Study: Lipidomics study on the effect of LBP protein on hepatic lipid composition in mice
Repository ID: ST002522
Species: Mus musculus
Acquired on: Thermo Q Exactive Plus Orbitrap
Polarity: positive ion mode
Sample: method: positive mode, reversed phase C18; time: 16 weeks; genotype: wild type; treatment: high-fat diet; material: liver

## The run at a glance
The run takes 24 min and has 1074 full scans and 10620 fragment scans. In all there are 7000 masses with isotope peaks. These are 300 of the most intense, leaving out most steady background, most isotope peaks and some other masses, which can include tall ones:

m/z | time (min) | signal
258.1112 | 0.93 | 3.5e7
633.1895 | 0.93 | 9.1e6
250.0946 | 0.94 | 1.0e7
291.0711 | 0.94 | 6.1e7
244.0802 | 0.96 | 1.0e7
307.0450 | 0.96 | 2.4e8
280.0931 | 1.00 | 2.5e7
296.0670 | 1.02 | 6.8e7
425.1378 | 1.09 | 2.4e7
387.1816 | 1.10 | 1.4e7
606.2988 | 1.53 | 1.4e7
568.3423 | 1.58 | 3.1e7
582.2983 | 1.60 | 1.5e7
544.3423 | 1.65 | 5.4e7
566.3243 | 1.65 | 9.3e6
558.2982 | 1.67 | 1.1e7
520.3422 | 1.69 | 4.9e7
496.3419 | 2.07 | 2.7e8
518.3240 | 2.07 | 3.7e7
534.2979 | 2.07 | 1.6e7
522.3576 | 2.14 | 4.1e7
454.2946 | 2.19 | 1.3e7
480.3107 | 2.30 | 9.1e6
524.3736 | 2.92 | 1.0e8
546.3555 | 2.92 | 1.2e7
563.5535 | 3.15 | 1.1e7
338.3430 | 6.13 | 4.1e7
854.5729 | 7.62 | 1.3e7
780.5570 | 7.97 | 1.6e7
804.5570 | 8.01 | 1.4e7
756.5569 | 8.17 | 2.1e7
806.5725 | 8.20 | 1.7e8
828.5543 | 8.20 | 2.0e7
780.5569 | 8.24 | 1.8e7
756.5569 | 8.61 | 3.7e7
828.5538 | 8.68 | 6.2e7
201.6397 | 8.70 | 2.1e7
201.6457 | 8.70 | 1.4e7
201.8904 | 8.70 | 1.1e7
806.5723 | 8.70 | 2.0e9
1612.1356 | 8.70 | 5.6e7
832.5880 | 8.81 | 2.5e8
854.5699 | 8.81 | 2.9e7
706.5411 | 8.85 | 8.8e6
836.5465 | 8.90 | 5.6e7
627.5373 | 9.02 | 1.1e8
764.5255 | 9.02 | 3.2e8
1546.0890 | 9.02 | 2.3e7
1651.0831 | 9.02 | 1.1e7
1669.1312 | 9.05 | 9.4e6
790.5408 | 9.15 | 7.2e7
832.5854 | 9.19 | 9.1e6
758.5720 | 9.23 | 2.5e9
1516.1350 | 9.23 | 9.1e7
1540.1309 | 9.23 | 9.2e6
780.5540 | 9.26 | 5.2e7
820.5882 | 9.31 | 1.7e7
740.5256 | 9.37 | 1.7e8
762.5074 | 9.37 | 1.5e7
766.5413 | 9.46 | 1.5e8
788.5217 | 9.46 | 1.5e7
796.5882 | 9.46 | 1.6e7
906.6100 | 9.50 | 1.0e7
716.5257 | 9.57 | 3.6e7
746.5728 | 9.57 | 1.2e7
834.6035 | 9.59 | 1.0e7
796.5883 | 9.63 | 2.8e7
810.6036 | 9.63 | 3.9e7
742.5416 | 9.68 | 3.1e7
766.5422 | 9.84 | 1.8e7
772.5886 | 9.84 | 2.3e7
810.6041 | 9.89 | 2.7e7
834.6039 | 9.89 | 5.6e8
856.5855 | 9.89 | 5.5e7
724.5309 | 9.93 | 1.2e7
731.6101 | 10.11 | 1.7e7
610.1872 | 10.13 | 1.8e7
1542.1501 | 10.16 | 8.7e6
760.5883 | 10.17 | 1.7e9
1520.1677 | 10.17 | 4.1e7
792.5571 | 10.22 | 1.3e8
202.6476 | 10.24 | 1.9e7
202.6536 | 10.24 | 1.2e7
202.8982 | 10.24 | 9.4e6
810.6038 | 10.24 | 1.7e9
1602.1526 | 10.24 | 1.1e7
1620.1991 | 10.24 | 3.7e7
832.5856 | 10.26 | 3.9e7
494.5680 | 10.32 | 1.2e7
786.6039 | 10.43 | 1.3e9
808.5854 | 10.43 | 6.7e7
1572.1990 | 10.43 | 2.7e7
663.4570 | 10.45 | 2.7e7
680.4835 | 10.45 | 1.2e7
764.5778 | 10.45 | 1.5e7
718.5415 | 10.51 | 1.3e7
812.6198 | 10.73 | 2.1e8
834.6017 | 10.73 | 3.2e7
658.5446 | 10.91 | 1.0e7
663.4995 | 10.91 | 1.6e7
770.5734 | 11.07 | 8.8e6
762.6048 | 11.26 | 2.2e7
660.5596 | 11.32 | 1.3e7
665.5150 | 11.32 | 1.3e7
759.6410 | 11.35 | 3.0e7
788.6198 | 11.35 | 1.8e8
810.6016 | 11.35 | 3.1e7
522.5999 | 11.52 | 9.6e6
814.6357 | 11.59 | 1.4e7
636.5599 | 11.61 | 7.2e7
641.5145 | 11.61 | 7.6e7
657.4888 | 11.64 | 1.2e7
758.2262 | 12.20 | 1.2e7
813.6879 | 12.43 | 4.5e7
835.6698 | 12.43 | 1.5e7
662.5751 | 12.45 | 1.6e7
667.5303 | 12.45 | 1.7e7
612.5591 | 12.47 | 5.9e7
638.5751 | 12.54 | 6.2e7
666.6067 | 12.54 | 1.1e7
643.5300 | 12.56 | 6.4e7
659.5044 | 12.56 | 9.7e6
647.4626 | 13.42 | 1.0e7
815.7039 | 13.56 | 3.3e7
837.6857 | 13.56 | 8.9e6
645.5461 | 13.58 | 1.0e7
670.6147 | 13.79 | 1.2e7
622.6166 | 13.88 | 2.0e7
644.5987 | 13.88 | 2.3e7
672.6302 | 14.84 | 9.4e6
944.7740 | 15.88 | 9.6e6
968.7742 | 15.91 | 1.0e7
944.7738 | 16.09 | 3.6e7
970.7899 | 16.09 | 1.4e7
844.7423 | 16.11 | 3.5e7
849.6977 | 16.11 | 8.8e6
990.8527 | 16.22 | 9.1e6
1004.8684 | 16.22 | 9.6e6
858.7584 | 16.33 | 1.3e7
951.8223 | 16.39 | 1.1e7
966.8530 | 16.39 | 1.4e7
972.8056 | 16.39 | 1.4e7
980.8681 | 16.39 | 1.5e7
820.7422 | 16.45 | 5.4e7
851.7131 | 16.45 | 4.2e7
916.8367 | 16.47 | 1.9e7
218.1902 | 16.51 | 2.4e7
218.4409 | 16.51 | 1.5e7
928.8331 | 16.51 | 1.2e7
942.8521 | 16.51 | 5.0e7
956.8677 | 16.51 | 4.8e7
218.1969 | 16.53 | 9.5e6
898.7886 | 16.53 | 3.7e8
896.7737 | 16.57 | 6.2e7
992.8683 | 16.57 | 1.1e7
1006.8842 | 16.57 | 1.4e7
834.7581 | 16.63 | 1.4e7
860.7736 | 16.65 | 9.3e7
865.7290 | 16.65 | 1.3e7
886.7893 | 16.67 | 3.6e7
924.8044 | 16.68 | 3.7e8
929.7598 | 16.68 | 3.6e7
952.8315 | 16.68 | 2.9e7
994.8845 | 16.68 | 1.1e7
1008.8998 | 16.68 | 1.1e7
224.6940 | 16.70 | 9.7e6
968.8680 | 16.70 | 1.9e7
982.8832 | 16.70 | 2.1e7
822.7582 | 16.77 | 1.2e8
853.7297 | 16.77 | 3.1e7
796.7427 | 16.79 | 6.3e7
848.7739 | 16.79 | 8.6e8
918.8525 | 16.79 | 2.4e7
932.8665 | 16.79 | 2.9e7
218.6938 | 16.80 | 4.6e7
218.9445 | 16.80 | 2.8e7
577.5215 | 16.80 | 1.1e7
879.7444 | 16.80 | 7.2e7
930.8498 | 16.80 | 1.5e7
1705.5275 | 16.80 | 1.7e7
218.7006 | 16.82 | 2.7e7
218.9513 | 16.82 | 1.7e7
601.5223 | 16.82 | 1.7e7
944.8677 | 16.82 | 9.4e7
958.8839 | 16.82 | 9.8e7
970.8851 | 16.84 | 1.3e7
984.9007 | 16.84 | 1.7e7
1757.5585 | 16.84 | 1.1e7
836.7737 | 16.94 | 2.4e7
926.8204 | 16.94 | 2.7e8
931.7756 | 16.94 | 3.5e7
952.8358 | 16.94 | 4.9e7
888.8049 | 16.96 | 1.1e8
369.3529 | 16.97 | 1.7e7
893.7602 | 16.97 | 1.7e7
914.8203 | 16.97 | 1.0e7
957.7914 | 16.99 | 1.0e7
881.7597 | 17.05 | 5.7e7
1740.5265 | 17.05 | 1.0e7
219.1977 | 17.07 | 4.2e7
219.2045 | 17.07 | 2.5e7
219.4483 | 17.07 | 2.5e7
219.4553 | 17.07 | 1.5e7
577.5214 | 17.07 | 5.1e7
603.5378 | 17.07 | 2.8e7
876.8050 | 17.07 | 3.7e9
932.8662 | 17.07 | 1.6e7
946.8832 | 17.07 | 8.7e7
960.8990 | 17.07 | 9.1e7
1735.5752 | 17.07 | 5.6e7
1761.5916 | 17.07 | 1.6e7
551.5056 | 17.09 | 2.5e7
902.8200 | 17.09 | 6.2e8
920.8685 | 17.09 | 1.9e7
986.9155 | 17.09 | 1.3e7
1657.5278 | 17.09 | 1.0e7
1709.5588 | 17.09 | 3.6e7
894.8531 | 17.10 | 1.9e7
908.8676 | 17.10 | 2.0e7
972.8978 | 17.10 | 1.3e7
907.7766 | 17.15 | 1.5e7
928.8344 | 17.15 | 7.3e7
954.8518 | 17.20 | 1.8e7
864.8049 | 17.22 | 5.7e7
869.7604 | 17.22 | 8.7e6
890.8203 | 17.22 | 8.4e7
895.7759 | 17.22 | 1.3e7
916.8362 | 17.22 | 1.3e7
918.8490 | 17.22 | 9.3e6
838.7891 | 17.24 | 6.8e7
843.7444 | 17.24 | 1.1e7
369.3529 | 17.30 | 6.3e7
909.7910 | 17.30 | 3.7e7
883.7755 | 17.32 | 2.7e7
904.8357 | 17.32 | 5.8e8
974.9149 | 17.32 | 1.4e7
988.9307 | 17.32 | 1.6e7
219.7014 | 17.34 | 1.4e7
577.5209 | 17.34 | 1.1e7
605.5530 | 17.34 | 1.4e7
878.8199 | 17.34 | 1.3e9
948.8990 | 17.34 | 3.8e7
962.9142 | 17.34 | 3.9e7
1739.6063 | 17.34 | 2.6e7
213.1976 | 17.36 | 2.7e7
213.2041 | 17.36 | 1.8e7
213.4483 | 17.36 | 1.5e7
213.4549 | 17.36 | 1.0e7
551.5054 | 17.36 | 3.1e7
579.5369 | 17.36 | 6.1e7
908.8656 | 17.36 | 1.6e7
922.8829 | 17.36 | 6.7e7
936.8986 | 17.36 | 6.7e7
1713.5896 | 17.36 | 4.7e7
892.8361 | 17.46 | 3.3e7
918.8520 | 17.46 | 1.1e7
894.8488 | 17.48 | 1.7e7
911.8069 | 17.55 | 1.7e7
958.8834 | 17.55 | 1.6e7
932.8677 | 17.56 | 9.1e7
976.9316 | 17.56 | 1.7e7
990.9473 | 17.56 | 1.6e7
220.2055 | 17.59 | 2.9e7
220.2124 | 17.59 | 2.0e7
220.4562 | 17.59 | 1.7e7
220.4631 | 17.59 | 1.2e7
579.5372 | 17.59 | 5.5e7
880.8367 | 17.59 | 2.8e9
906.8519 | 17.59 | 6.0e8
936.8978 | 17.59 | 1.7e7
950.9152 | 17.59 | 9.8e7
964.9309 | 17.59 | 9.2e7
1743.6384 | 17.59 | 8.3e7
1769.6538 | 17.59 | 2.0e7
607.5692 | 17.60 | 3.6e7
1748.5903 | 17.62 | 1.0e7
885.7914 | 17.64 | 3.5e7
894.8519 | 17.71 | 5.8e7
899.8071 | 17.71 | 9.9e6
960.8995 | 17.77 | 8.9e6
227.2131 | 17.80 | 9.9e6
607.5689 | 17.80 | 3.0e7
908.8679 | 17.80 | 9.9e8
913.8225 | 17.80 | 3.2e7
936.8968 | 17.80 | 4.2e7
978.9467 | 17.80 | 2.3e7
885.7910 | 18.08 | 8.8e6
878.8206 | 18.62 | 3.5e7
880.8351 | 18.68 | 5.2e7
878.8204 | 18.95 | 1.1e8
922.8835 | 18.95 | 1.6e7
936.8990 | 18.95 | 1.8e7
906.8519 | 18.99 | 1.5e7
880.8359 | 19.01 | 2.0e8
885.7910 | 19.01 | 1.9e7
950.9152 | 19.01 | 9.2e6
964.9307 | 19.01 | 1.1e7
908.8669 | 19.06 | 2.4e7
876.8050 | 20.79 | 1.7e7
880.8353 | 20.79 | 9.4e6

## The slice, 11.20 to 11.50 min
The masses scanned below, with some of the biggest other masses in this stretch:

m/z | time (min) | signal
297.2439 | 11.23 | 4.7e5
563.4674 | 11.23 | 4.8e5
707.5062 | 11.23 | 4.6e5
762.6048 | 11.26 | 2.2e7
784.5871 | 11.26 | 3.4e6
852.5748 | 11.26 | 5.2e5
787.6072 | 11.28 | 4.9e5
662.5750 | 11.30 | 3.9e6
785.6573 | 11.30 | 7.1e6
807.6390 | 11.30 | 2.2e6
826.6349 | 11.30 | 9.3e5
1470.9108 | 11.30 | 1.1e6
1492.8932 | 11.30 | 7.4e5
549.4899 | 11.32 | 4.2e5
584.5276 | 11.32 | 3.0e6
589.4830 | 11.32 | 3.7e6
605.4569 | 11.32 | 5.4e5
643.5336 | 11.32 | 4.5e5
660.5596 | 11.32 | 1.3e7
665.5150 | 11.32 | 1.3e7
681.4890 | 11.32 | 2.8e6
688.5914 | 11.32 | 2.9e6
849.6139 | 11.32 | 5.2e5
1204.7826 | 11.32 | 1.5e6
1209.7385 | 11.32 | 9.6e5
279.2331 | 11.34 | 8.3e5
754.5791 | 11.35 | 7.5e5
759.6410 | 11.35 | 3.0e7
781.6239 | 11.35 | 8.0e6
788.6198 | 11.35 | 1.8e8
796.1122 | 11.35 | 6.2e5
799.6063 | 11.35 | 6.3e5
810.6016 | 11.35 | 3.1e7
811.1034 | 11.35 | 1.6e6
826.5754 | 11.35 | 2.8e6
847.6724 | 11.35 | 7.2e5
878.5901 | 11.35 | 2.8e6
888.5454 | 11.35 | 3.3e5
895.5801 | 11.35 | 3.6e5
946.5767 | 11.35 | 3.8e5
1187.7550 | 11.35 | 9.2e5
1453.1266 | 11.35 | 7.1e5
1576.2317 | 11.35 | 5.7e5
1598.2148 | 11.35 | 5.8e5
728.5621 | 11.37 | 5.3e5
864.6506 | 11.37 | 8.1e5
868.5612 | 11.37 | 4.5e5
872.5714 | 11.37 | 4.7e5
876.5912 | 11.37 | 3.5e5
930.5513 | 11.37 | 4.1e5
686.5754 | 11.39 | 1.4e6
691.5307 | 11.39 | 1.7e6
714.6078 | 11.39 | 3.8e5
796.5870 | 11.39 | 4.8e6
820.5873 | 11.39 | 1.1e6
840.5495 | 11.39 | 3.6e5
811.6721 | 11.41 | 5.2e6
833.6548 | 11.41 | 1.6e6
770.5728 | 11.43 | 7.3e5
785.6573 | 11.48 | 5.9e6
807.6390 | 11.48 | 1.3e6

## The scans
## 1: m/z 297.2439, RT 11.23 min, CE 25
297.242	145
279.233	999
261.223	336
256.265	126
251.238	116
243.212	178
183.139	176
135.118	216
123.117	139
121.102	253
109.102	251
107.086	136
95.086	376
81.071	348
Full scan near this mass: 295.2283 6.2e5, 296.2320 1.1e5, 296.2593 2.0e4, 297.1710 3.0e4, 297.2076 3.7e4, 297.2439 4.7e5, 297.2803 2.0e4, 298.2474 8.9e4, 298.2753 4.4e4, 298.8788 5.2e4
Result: Composition C18H33O3+; not identified further. Confidence 1.00.
Peak assignments: m/z 297.242 C18H33O3+ precursor | m/z 261.223 C18H29O+ (loss of 2 H2O) | m/z 251.238 C17H31O+ (loss of CH2O2) | m/z 183.139 C11H19O2+ | m/z 135.118 C10H15+ | m/z 123.117 C9H15+ | m/z 121.102 C9H13+ | m/z 109.102 C8H13+ | m/z 107.086 C8H11+ | m/z 95.086 C7H11+ | m/z 81.071 C6H9+

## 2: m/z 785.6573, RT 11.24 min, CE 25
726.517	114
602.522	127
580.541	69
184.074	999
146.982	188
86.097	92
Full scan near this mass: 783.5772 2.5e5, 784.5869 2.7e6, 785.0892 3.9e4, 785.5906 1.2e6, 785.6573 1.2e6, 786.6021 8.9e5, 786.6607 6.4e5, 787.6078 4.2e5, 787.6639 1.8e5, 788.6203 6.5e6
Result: [M+H]+ of SM 40:2;O2, C45H89N2O6P. Confidence 0.97.
Peak assignments: m/z 184.074 C5H15NO4P+ | m/z 86.097 C5H12N+

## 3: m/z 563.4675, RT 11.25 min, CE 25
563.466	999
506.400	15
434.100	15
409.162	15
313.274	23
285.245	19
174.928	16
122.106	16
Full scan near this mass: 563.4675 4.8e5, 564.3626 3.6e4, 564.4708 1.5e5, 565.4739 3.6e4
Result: Composition C33H64NaO5+; not identified further. Another ion of the same compound would help confirm this.

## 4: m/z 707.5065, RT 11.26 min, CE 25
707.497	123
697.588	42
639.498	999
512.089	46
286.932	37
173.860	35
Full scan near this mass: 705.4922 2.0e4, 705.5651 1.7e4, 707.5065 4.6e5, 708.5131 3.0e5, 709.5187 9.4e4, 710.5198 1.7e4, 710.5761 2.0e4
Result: Tentative formulas, best first: C48H67O4+, score 0.40.

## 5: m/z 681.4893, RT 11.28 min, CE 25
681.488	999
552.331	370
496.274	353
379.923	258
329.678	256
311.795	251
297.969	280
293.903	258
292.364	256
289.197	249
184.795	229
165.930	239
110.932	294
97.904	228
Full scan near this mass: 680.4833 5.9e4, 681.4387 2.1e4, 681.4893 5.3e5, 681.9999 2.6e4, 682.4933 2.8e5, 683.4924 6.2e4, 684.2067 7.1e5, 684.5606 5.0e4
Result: Composition C41H70KO5+; not identified further. Another ion of the same compound would help confirm this. Some main peaks are unassigned, so the spectrum may be mixed.

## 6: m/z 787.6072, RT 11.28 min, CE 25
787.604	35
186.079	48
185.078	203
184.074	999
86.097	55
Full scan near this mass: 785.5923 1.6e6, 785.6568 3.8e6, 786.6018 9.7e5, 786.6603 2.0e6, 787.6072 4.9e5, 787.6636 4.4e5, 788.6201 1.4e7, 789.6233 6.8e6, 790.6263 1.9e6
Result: Composition C44H85NO8P+; not identified further. Confidence 0.98. Likely class: Glycerophospholipids. What was isolated is the M+1 isotope of that ion.

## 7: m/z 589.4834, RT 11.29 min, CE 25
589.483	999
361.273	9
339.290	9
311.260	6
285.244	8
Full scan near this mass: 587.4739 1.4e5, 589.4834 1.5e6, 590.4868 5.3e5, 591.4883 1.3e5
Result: Ion C35H66NaO5+, likely [M+Na]+ of C35H66O5; structure open. Confidence 0.99.
Peak assignments: m/z 589.483 C35H66NaO5+ precursor | m/z 339.290 C19H40NaO3+ | m/z 311.260 C19H35O3+ | m/z 285.244 C17H33O3+

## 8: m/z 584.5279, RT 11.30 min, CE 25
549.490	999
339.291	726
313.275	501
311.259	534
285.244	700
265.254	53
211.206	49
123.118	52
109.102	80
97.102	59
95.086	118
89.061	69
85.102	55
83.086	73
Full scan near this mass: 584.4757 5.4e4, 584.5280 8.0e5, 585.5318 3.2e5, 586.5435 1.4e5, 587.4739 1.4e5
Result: Appears at about the same time as scan 7, and together they fit one molecule, C35H66O5, as [M+Na]+ there and [M+NH4]+ here. DG 32:1, C35H66O5, [M+NH4]+; diacylglycerol by its class-specific fragments.
Peak assignments: m/z 211.206 C14H27O+ | m/z 123.118 C9H15+ | m/z 109.102 C8H13+ | m/z 97.102 C7H13+ | m/z 95.086 C7H11+ | m/z 85.102 C6H13+ | m/z 83.086 C6H11+

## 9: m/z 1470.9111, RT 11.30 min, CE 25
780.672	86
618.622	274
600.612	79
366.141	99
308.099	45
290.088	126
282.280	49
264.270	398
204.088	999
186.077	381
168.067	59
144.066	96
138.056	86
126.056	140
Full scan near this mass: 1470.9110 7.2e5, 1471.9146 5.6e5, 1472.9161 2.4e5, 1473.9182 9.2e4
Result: Fragments with one fitting formula: 168.067 C8H10NO3+, 144.066 C6H10NO3+, 126.056 C6H8NO2+.

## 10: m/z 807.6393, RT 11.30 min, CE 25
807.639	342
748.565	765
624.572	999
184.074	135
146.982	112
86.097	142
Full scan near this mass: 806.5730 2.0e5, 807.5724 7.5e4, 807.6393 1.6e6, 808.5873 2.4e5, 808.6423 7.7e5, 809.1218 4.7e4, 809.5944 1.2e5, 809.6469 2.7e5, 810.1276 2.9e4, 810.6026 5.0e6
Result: Elutes with scan 2, and together they fit one molecule, C45H89N2O6P, as [M+H]+ there and [M+Na]+ here. [M+Na]+ of SM 40:2;O2, C45H89N2O6P. Confidence 0.94.
Peak assignments: m/z 807.639 C45H89N2NaO6P+ precursor | m/z 624.572 C40H75NNaO2+ | m/z 146.982 C2H5NaO4P+ | m/z 86.097 C5H12N+

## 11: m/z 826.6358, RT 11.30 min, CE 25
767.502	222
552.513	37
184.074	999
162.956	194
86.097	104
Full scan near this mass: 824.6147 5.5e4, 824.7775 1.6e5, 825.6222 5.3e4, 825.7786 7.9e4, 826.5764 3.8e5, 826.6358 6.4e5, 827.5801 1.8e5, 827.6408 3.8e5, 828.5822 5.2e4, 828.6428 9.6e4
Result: Composition C47H89NO8P+; not identified further. Confidence 0.91.
Peak assignments: m/z 184.074 C5H15NO4P+ | m/z 86.097 C5H12N+

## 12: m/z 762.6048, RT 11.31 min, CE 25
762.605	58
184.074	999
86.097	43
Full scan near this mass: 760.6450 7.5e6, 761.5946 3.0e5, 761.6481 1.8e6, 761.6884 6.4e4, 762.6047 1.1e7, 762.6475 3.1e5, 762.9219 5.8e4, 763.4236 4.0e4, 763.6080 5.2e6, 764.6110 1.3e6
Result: [M+H]+ of PC 34:0, C42H84NO8P. Confidence 0.93.
Peak assignments: m/z 762.605 C42H85NO8P+ precursor | m/z 184.074 C5H15NO4P+ | m/z 86.097 C5H12N+

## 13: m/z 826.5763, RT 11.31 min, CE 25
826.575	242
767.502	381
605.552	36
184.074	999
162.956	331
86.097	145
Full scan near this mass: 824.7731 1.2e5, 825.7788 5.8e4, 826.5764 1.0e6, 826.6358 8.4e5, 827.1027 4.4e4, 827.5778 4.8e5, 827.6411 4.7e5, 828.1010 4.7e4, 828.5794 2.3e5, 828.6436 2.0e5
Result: [M+K]+ of PC 36:1, C44H86NO8P. Another ion of the same compound would help confirm this. Confidence 0.92.
Peak assignments: m/z 826.575 C44H86KNO8P+ precursor | m/z 162.956 C2H5KO4P+ | m/z 86.097 C5H12N+

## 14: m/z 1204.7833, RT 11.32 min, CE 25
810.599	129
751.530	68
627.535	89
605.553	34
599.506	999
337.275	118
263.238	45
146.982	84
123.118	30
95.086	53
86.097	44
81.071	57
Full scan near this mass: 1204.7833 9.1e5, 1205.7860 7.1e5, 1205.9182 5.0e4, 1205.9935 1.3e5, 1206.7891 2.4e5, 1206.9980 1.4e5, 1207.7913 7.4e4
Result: Ion formula probably C63H116NO16P2+. Another ion of the same compound would help confirm this. Some main peaks are unassigned, so the spectrum may be mixed.

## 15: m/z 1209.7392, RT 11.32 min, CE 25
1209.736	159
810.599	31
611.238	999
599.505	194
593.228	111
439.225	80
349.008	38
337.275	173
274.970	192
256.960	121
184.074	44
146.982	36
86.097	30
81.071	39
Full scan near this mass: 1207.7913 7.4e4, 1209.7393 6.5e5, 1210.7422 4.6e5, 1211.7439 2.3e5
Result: Elutes with scan 14, and the two masses fit one molecule, C63H112O16P2, as [M+NH4]+ there and [M+Na]+ here. The ion is then C63H112NaO16P2+.

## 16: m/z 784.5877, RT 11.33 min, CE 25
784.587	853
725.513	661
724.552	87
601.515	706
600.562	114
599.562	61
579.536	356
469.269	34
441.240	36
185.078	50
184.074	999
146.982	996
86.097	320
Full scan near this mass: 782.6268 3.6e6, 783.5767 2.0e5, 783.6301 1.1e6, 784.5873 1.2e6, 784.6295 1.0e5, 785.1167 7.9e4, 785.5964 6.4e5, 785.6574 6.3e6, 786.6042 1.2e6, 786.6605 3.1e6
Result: Appears at about the same time as scan 12, and together they fit one molecule, C42H84NO8P, as [M+H]+ there and [M+Na]+ here. That would make the ion C42H84NNaO8P+.
Peak assignments: m/z 784.587 C42H84NNaO8P+ precursor | m/z 725.513 C39H75NaO8P+ (loss of C3H9N) | m/z 600.562 C36H74NO5+ | m/z 579.536 C35H72NaO4+ | m/z 146.982 C2H5NaO4P+ | m/z 86.097 C5H12N+

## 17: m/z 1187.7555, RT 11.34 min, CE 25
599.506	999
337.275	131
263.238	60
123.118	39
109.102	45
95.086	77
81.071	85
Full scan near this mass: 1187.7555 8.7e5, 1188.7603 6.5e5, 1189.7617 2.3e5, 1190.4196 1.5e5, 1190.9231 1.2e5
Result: Comes out with scan 14, and together they fit one molecule, C63H112O16P2, as [M+NH4]+ there and [M+H]+ here. So this ion is probably C63H113O16P2+.

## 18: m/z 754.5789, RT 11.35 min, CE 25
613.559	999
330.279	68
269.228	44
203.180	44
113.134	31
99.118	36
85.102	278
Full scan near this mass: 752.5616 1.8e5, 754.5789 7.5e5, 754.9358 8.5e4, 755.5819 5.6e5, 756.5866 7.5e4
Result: Composition C43H81NO7P+; not identified further. Confidence 0.99. Likely class: Glycerophospholipids.
Peak assignments: m/z 613.559 C41H73O3+ | m/z 85.102 C6H13+

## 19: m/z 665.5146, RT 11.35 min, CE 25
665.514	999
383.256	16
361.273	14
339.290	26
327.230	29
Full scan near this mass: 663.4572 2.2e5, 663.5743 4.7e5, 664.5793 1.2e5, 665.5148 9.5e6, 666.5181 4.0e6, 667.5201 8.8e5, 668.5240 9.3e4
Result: Appears at about the same time as scan 5, and the two masses fit one molecule, C41H70O5, as [M+K]+ there and [M+Na]+ here. The ion is then C41H70NaO5+.

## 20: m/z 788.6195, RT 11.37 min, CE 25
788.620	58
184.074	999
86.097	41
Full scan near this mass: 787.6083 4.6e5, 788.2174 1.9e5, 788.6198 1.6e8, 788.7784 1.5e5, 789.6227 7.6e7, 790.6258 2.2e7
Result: Appears at about the same time as scan 13, and together they fit one molecule, C44H86NO8P, as [M+K]+ there and [M+H]+ here. That would make the ion C44H87NO8P+.
Peak assignments: m/z 788.620 C44H87NO8P+ precursor | m/z 184.074 C5H15NO4P+ | m/z 86.097 C5H12N+

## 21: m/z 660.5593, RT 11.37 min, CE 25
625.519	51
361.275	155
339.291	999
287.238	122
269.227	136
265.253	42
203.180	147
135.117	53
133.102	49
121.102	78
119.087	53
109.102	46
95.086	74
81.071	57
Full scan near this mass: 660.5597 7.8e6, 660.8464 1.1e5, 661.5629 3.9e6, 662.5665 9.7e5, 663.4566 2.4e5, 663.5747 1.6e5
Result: Appears at about the same time as scan 5, and the two masses fit one molecule, C41H70O5, as [M+K]+ there and [M+NH4]+ here. The ion is then C41H74NO5+.

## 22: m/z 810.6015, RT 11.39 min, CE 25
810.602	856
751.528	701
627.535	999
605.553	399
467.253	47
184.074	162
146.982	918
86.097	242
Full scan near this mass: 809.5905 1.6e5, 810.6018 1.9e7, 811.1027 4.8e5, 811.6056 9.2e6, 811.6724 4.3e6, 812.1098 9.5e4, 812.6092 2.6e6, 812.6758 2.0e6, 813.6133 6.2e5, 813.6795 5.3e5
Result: Appears at about the same time as scan 13, and the two masses fit one molecule, C44H86NO8P, as [M+K]+ there and [M+Na]+ here. Probably PC 36:1, C44H86NO8P, as [M+Na]+. Another ion of the same compound would help confirm this. Confidence 0.85.
Peak assignments: m/z 810.602 C44H86NNaO8P+ precursor | m/z 627.535 C39H72NaO4+ | m/z 146.982 C2H5NaO4P+ | m/z 86.097 C5H12N+

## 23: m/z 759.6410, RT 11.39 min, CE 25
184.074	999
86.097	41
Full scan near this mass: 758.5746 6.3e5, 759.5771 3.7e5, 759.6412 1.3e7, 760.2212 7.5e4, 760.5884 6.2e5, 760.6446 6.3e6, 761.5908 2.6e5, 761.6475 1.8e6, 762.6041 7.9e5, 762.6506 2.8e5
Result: [M+H]+ of SM 38:1;O2, C43H87N2O6P. Confidence 0.93.
Peak assignments: m/z 184.074 C5H15NO4P+ | m/z 86.097 C5H12N+

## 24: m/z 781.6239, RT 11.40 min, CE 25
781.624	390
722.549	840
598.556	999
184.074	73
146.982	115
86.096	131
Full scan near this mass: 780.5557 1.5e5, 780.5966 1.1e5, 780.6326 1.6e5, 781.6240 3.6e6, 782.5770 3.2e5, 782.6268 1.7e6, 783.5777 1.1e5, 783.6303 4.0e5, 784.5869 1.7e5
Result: Comes out with scan 23, and together they fit one molecule, C43H87N2O6P, as [M+H]+ there and [M+Na]+ here. So this ion is probably C43H87N2NaO6P+.

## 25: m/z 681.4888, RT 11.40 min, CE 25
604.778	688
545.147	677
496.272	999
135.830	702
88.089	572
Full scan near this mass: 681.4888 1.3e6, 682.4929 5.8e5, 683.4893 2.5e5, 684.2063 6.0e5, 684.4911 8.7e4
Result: Composition C41H70KO5+; not identified further. Another ion of the same compound would help confirm this.

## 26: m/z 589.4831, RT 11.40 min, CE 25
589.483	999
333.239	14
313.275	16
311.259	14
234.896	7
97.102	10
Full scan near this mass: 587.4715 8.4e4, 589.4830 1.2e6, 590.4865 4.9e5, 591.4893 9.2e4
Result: Comes out with scan 8, and together they fit one molecule, C35H66O5, as [M+NH4]+ there and [M+Na]+ here. So this ion is probably C35H66NaO5+.

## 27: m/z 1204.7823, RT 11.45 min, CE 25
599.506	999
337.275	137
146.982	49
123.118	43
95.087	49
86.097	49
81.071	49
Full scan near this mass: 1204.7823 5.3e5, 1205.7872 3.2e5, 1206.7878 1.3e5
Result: Ion formula probably C63H116NO16P2+. Another ion of the same compound would help confirm this. Some main peaks are unassigned, so the spectrum may be mixed.

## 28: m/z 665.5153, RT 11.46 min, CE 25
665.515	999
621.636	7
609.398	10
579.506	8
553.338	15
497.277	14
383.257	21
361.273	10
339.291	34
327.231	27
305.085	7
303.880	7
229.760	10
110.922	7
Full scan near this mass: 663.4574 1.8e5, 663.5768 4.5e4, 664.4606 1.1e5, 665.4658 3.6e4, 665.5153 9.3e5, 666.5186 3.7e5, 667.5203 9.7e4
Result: Appears at about the same time as scan 5, and together they fit one molecule, C41H70O5, as [M+K]+ there and [M+Na]+ here. That would make the ion C41H70NaO5+.

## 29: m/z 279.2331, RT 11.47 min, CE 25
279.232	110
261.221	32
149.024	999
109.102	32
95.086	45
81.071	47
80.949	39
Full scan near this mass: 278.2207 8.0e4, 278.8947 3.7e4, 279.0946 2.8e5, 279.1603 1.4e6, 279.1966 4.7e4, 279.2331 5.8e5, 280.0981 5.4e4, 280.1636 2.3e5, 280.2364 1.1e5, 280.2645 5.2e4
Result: Composition C18H31O2+; not identified further. This scan alone may not settle the call. Some main peaks are unassigned, so the spectrum may be mixed. The spectrum may be mixed.

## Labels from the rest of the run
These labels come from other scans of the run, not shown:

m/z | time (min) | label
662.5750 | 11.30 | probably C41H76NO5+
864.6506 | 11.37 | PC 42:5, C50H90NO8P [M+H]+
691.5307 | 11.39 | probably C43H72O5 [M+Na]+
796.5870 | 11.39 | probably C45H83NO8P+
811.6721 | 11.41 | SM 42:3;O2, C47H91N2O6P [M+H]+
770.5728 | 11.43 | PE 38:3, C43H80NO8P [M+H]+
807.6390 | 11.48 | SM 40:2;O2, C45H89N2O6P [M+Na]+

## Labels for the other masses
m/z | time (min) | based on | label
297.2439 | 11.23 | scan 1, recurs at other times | C18H33O3+ (perhaps background, or a peak's tail)
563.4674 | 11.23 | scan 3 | probably C33H64NaO5+
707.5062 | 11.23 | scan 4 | not assigned
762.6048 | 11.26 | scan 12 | PC 34:0, C42H84NO8P [M+H]+
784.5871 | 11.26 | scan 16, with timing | probably [M+Na]+ of the molecule that gives 762.6048 (PC 34:0)
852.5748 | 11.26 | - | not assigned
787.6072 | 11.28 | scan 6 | perhaps an isotope peak of C44H85NO8P+
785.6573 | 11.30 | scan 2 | SM 40:2;O2, C45H89N2O6P [M+H]+
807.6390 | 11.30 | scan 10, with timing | probably [M+Na]+ of the molecule that gives 785.6573 (SM 40:2;O2)
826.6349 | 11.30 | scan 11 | C47H89NO8P+
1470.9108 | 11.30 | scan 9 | not assigned
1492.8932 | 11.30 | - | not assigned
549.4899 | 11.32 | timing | probably [M+H-H2O]+ of the molecule that gives 584.5276 (DG 32:1)
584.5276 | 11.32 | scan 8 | DG 32:1, C35H66O5 [M+NH4]+
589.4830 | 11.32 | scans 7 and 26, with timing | probably [M+Na]+ of the molecule that gives 584.5276 (DG 32:1)
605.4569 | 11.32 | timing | probably [M+K]+ of the molecule that gives 584.5276 (DG 32:1)
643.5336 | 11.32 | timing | probably [M+H]+ of the molecule that gives 665.5150 (C41H70O5)
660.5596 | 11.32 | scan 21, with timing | probably [M+NH4]+ of the molecule that gives 665.5150 (C41H70O5)
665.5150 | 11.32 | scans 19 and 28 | probably C41H70NaO5+, which with 643.5336, 660.5596 and 681.4890 fits [M+Na]+ of C41H70O5
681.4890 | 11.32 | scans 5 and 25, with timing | probably [M+K]+ of the molecule that gives 665.5150 (C41H70O5)
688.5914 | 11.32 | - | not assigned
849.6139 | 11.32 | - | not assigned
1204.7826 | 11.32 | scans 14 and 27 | tentatively C63H116NO16P2+ (the spectrum may be mixed), which with 1187.7550 and 1209.7385 fits [M+NH4]+ of C63H112O16P2
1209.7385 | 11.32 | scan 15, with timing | probably [M+Na]+ of the molecule that gives 1204.7826 (tentatively C63H112O16P2)
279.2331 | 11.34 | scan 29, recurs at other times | probably C18H31O2+ (the spectrum may be mixed) (perhaps background, or a peak's tail)
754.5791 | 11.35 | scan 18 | C43H81NO7P+
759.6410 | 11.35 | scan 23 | SM 38:1;O2, C43H87N2O6P [M+H]+
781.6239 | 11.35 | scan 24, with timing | probably [M+Na]+ of the molecule that gives 759.6410 (SM 38:1;O2)
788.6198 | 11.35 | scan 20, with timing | probably [M+H]+ of the molecule that gives 810.6016 (likely PC 36:1)
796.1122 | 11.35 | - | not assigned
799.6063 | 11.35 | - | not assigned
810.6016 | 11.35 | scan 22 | likely PC 36:1, C44H86NO8P [M+Na]+
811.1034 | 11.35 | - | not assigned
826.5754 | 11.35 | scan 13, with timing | probably [M+K]+ of the molecule that gives 810.6016 (likely PC 36:1)
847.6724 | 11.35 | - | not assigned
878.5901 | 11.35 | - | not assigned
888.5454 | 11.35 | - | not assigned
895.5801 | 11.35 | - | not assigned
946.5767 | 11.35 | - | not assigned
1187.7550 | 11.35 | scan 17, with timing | probably [M+H]+ of the molecule that gives 1204.7826 (tentatively C63H112O16P2)
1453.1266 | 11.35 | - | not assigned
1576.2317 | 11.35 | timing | probably [2M+H]+ of the molecule that gives 810.6016 (likely PC 36:1)
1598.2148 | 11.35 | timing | probably [2M+Na]+ of the molecule that gives 810.6016 (likely PC 36:1)
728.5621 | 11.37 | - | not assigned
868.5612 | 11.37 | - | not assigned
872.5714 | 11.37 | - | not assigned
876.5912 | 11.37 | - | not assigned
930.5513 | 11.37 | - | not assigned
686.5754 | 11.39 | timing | probably [M+NH4]+ of the molecule that gives 691.5307 (C43H72O5)
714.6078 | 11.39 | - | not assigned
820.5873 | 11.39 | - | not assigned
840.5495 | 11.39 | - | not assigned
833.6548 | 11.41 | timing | probably [M+Na]+ of the molecule that gives 811.6721 (SM 42:3;O2)
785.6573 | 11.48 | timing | probably [M+H]+ of the molecule that gives 807.6390 (SM 40:2;O2)

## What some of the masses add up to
- At 11.26 min, 2 masses probably come from one molecule, PC 34:0 (C42H84NO8P): 762.6048 [M+H]+ and 784.5871 [M+Na]+.
- At 11.30 min, 2 masses probably come from one molecule, SM 40:2;O2 (C45H89N2O6P): 785.6573 [M+H]+ and 807.6390 [M+Na]+.
- At 11.32 min, 4 masses probably come from one molecule, DG 32:1 (C35H66O5): 584.5276 [M+NH4]+, 589.4830 [M+Na]+, 605.4569 [M+K]+ and 549.4899 [M+H-H2O]+.
- At 11.32 min, 4 masses probably come from one molecule, C41H70O5: 665.5150 [M+Na]+, 643.5336 [M+H]+, 660.5596 [M+NH4]+ and 681.4890 [M+K]+.
- At 11.32 min, 3 masses probably come from one molecule, C63H112O16P2: 1204.7826 [M+NH4]+, 1187.7550 [M+H]+ and 1209.7385 [M+Na]+.
- At 11.35 min, 5 masses probably come from one molecule, likely PC 36:1 (C44H86NO8P): 810.6016 [M+Na]+, 788.6198 [M+H]+, 826.5754 [M+K]+, 1576.2317 [2M+H]+ and 1598.2148 [2M+Na]+.
- At 11.35 min, 2 masses probably come from one molecule, SM 38:1;O2 (C43H87N2O6P): 759.6410 [M+H]+ and 781.6239 [M+Na]+.
- At 11.39 min, 2 masses probably come from one molecule, C43H72O5: 691.5307 [M+Na]+ and 686.5754 [M+NH4]+.
- At 11.41 min, 2 masses probably come from one molecule, SM 42:3;O2 (C47H91N2O6P): 811.6721 [M+H]+ and 833.6548 [M+Na]+.
- At 11.48 min, 2 masses probably come from one molecule, SM 40:2;O2 (C45H89N2O6P): 807.6390 [M+Na]+ and 785.6573 [M+H]+.